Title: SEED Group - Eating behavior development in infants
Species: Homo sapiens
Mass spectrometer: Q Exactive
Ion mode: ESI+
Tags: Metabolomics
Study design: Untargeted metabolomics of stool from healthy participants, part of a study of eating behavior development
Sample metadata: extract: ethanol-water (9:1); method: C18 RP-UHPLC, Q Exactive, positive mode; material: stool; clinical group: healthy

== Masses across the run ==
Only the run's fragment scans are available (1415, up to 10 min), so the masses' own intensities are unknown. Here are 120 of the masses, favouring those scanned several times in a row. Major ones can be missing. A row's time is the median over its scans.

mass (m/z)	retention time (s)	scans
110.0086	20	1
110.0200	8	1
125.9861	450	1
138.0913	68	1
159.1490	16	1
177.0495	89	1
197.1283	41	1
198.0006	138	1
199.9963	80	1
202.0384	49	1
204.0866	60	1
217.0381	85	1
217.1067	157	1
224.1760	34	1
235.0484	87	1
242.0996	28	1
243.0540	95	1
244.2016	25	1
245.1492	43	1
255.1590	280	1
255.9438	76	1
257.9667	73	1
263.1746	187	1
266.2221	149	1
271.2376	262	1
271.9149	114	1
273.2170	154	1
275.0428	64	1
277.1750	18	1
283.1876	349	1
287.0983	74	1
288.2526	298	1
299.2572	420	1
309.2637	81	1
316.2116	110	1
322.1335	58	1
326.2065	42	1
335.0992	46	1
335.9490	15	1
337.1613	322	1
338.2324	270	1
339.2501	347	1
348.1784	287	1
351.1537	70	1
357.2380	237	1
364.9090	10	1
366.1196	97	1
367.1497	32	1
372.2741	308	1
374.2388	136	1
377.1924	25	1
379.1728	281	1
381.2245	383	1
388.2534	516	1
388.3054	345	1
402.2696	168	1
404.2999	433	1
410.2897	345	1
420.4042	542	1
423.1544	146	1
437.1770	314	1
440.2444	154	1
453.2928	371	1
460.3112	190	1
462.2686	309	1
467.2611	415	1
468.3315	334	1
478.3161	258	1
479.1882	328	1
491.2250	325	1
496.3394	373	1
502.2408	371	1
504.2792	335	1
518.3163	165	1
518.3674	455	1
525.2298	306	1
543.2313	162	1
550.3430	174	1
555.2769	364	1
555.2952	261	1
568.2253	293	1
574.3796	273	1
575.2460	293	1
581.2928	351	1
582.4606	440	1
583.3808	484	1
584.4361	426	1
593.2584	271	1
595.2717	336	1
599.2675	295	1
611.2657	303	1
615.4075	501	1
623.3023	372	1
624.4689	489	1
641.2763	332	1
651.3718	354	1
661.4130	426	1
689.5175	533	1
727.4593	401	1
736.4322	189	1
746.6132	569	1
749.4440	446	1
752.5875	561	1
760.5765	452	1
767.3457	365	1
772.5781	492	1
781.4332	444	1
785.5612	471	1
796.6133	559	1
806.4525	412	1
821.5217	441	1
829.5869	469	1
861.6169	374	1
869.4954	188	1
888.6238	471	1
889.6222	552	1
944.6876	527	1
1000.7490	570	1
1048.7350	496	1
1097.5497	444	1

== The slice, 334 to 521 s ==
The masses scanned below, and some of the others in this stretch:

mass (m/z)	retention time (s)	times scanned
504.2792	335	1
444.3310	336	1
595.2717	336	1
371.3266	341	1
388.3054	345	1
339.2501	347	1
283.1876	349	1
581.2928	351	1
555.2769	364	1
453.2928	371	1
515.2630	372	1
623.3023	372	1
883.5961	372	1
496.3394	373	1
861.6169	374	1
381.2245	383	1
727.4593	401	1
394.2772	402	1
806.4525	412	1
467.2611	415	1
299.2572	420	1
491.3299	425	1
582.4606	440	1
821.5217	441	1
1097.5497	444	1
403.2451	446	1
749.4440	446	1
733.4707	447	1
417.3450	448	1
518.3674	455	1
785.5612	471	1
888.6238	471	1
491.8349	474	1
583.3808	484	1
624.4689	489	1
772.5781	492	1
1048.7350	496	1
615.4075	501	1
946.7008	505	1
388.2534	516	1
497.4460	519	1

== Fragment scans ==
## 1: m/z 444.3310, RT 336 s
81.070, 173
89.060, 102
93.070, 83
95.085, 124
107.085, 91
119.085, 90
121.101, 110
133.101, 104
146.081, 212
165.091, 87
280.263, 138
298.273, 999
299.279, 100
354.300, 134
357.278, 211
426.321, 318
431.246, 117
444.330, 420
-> Tentative composition C24H46NO6+. Confidence 0.61.
Peak assignments: 444.330: C24H46NO6+ (precursor) | 426.321: C24H44NO5+ loss of H2O | 354.300: C21H40NO3+ loss of C3H6O3 | 298.273: C18H36NO2+ | 280.263: C18H34NO+ | 165.091: C10H13O2+ | 146.081: C6H12NO3+ | 121.101: C9H13+ | 119.085: C9H11+ | 107.085: C8H11+ | 95.085: C7H11+ | 93.070: C7H9+ | 81.070: C6H9+

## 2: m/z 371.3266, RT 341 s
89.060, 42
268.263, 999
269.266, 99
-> Ion formula C21H43N2O3+; adduct and structure open. Confidence 0.99.
Peak assignments: 268.263: C17H34NO+

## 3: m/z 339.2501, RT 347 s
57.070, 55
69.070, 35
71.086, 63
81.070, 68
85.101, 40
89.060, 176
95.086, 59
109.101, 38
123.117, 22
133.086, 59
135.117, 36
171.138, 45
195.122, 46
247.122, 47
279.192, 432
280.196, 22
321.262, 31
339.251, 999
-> Ion C18H36NaO4+, likely [M+Na]+ of C18H36O4; structure open. Confidence 0.92.
Peak assignments: 339.251: C18H36NaO4+ (precursor) | 279.192: C15H28NaO3+ loss of C3H8O | 171.138: C10H19O2+ | 135.117: C10H15+ | 123.117: C9H15+ | 109.101: C8H13+ | 95.086: C7H11+ | 85.101: C6H13+ | 81.070: C6H9+ | 71.086: C5H11+ | 69.070: C5H9+ | 57.070: C4H9+

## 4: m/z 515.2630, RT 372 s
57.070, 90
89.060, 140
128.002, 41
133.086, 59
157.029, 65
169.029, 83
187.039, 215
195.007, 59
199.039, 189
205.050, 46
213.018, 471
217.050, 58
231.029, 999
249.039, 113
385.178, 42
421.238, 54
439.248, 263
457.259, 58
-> The ion is best explained as C29H39O8+.
Peak assignments: 457.259: C27H37O6+ loss of C2H2O2 | 439.248: C27H35O5+ loss of C2H4O3 | 421.238: C27H33O4+ loss of C2H6O4 | 385.178: C26H25O3+ | 249.039: C12H9O6+ | 231.029: C12H7O5+ | 217.050: C12H9O4+ | 205.050: C11H9O4+ | 199.039: C12H7O3+ | 187.039: C11H7O3+ | 57.070: C4H9+

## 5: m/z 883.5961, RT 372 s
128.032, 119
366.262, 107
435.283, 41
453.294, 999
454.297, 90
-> Ion C44H84N4NaO12+, likely [2M+Na]+ of C22H42N2O6; structure open. Confidence 0.91. Class: Carboxylic acids and derivatives. Another ion of the same compound would help confirm this.
Peak assignments: 366.262: C19H37NNaO4+ | 128.032: C3H7NNaO3+

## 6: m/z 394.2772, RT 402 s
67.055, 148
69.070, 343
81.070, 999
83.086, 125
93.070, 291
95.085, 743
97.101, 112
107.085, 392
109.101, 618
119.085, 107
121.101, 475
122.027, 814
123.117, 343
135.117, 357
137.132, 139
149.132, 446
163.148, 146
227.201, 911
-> [M+H]+ of C23H39NO2S; best candidate, uncertain: S-geranylgeranyl-cysteine, CC(C)=CCCC(C)=CCCC(C)=CCCC(C)=CCSCC(N)C(=O)O. Confidence 0.58.
Peak assignments: 227.201: C14H27O2+ | 163.148: C12H19+ | 149.132: C11H17+ | 137.132: C10H17+ | 135.117: C10H15+ | 123.117: C9H15+ | 122.027: C3H8NO2S+ | 121.101: C9H13+ | 119.085: C9H11+ | 109.101: C8H13+ | 107.085: C8H11+ | 97.101: C7H13+ | 95.085: C7H11+ | 93.070: C7H9+ | 83.086: C6H11+ | 81.070: C6H9+ | 69.070: C5H9+ | 67.055: C5H7+
Structure candidates for C23H39NO2S [M+H]+, most likely first: S-geranylgeranyl-cysteine, CC(C)=CCCC(C)=CCCC(C)=CCCC(C)=CCSCC(N)C(=O)O 58% | CC(C)=CCCC(C)=CCC(C=C(C)CCC=C(C)C)SCC(N)C(=O)O 6% | CC(C)=CCCC(C)=CCCC(C)=CCCC(C)=CCNC(CS)C(=O)O 5% | CC(C)=CCCC(C)=CCCC(C)=CCCC(C)=CCOC(=O)C(N)CS 3% | not listed 28%

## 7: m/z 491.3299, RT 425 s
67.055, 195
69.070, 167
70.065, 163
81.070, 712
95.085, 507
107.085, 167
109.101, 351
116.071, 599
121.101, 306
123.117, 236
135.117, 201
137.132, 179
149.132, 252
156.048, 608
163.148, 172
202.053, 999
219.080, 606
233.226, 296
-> Tentative formulas, best first: C28H47N2O3S+, score 0.42. Low-mass fragments fit 163.148 C12H19+, 149.132 C11H17+, 137.132 C10H17+, 135.117 C10H15+, 123.117 C9H15+, 121.101 C9H13+, 116.071 C5H10NO2+, 109.101 C8H13+, 107.085 C8H11+, 95.085 C7H11+, 81.070 C6H9+, 70.065 C4H8N+, 69.070 C5H9+, 67.055 C5H7+.

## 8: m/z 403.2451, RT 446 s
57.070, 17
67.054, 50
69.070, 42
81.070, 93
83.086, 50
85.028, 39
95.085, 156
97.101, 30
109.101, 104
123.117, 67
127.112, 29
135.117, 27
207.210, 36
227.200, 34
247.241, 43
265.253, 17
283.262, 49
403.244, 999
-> Tentative composition C22H36NaO5+. A better scan would help confirm this. Confidence 0.74.
Peak assignments: 403.244: C22H36NaO5+ (precursor) | 265.253: C18H33O+ | 247.241: C18H31+ | 227.200: C14H27O2+ | 207.210: C15H27+ | 135.117: C10H15+ | 127.112: C8H15O+ | 123.117: C9H15+ | 109.101: C8H13+ | 97.101: C7H13+ | 95.085: C7H11+ | 85.028: C4H5O2+ | 83.086: C6H11+ | 81.070: C6H9+ | 69.070: C5H9+ | 67.054: C5H7+ | 57.070: C4H9+

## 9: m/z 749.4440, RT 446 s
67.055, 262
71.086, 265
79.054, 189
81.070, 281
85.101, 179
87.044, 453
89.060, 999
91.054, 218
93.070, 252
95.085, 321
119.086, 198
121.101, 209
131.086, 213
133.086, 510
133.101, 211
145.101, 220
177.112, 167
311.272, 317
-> Ion C36H70KO13+, likely [M+K]+ of C36H70O13; structure open. Another ion of the same compound would help confirm this. Confidence 0.75.
Peak assignments: 311.272: C23H35+ | 177.112: C8H17O4+ | 145.101: C11H13+ | 131.086: C10H11+ | 121.101: C9H13+ | 119.086: C9H11+ | 95.085: C7H11+ | 93.070: C7H9+ | 91.054: C7H7+ | 89.060: C4H9O2+ | 87.044: C4H7O2+ | 85.101: C6H13+ | 81.070: C6H9+ | 79.054: C6H7+ | 71.086: C5H11+ | 67.055: C5H7+

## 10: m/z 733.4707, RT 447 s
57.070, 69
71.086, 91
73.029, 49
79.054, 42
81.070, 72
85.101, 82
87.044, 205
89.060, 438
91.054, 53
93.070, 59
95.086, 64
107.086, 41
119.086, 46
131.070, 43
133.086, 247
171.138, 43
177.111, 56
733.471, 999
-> Elutes with scan 9, and the two masses fit one molecule, C36H70O13, as [M+K]+ there and [M+Na]+ here. That would make the ion C36H70NaO13+.
Peak assignments: 733.471: C36H70NaO13+ (precursor) | 177.111: C8H17O4+ | 171.138: C10H19O2+ | 131.070: C6H11O3+ | 119.086: C9H11+ | 107.086: C8H11+ | 95.086: C7H11+ | 93.070: C7H9+ | 91.054: C7H7+ | 89.060: C4H9O2+ | 87.044: C4H7O2+ | 85.101: C6H13+ | 81.070: C6H9+ | 79.054: C6H7+ | 73.029: C3H5O2+ | 71.086: C5H11+ | 57.070: C4H9+

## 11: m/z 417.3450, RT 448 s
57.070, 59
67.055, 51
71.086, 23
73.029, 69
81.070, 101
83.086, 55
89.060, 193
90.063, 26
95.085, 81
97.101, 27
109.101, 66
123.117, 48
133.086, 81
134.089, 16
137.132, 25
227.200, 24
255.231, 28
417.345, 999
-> Low-mass fragments fit 137.132 C10H17+, 123.117 C9H15+, 109.101 C8H13+, 97.101 C7H13+, 95.085 C7H11+, 89.060 C4H9O2+, 83.086 C6H11+, 81.070 C6H9+, 73.029 C3H5O2+, 71.086 C5H11+, 67.055 C5H7+, 57.070 C4H9+.

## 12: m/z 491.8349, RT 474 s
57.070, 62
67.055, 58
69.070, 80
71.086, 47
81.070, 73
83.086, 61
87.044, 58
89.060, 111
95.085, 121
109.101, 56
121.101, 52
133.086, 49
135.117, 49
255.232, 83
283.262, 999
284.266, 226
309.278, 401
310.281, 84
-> Low-mass fragments fit 121.101 C9H13+, 109.101 C8H13+, 95.085 C7H11+, 89.060 C4H9O2+, 87.044 C4H7O2+, 83.086 C6H11+, 81.070 C6H9+, 69.070 C5H9+, 67.055 C5H7+, 57.070 C4H9+.

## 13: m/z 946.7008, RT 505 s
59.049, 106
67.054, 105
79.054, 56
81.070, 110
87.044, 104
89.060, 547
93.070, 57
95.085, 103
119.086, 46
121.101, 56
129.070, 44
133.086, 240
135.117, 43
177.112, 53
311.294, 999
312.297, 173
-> Tentative composition C48H100NO16+. A better scan would help confirm this. Confidence 0.73.
Peak assignments: 311.294: C20H39O2+ | 177.112: C8H17O4+ | 135.117: C10H15+ | 129.070: C10H9+ | 121.101: C9H13+ | 119.086: C9H11+ | 95.085: C7H11+ | 93.070: C7H9+ | 89.060: C4H9O2+ | 87.044: C4H7O2+ | 81.070: C6H9+ | 79.054: C6H7+ | 67.054: C5H7+ | 59.049: C3H7O+
Structure candidates for C48H96O16 [M+NH4]+, most likely first: CCCCCCCCC=CCCCCCCCCOCCOCCOCCOCCOCCOCCOCCOCCOCCOCCOCCOCCOCCOCCOCCO 24% | not listed 76%

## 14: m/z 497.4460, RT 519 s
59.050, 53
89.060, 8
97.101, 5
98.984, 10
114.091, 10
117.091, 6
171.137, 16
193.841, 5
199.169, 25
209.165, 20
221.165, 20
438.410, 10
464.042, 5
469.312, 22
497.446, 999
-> Low-mass fragments fit 117.091 C6H13O2+, 114.091 C6H12NO+, 97.101 C7H13+, 89.060 C4H9O2+, 59.050 C3H7O+.

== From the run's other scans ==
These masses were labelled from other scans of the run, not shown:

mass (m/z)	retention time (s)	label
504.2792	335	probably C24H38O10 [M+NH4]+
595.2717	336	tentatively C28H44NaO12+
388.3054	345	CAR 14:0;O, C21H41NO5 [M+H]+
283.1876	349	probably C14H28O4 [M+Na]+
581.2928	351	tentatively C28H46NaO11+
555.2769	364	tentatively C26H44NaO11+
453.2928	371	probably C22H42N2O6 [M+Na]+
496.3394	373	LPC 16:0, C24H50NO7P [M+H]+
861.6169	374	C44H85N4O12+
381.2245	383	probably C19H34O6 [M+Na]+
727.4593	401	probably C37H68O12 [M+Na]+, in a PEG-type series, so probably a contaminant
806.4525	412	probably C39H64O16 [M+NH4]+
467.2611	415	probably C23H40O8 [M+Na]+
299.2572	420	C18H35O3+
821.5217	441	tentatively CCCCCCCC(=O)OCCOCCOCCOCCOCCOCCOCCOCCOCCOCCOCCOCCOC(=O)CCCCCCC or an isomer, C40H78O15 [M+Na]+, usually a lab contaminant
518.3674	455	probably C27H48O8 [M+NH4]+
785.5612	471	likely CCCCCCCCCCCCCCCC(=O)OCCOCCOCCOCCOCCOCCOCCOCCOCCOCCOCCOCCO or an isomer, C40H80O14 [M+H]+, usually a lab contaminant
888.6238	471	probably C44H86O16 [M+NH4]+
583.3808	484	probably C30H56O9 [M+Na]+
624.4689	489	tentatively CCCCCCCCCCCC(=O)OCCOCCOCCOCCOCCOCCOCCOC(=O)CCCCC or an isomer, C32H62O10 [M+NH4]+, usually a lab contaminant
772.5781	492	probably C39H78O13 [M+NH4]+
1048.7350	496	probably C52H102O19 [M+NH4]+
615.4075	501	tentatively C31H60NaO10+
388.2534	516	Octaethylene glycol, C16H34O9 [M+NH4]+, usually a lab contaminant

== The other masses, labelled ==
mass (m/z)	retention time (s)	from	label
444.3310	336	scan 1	tentatively C24H46NO6+
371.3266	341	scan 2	C21H43N2O3+
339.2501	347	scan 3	probably C18H36O4 [M+Na]+
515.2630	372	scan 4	C29H39O8+
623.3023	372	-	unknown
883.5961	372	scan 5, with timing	probably [2M+Na]+ of the molecule that gives 453.2928 (C22H42N2O6)
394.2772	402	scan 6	tentatively S-geranylgeranyl-cysteine, C23H39NO2S [M+H]+
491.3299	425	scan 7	unknown
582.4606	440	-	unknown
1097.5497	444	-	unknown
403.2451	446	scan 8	tentatively C22H36NaO5+
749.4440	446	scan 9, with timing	probably [M+K]+ of the molecule that gives 733.4707 (C36H70O13)
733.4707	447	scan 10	probably C36H70O13 [M+Na]+
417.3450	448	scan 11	unknown
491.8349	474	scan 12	unknown
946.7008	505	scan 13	tentatively C48H100NO16+
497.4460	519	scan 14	unknown

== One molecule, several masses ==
- At 371 s, 2 masses probably come from one molecule, C22H42N2O6: 453.2928 [M+Na]+ and 883.5961 [2M+Na]+.
- At 447 s, 2 masses probably come from one molecule, C36H70O13: 733.4707 [M+Na]+ and 749.4440 [M+K]+.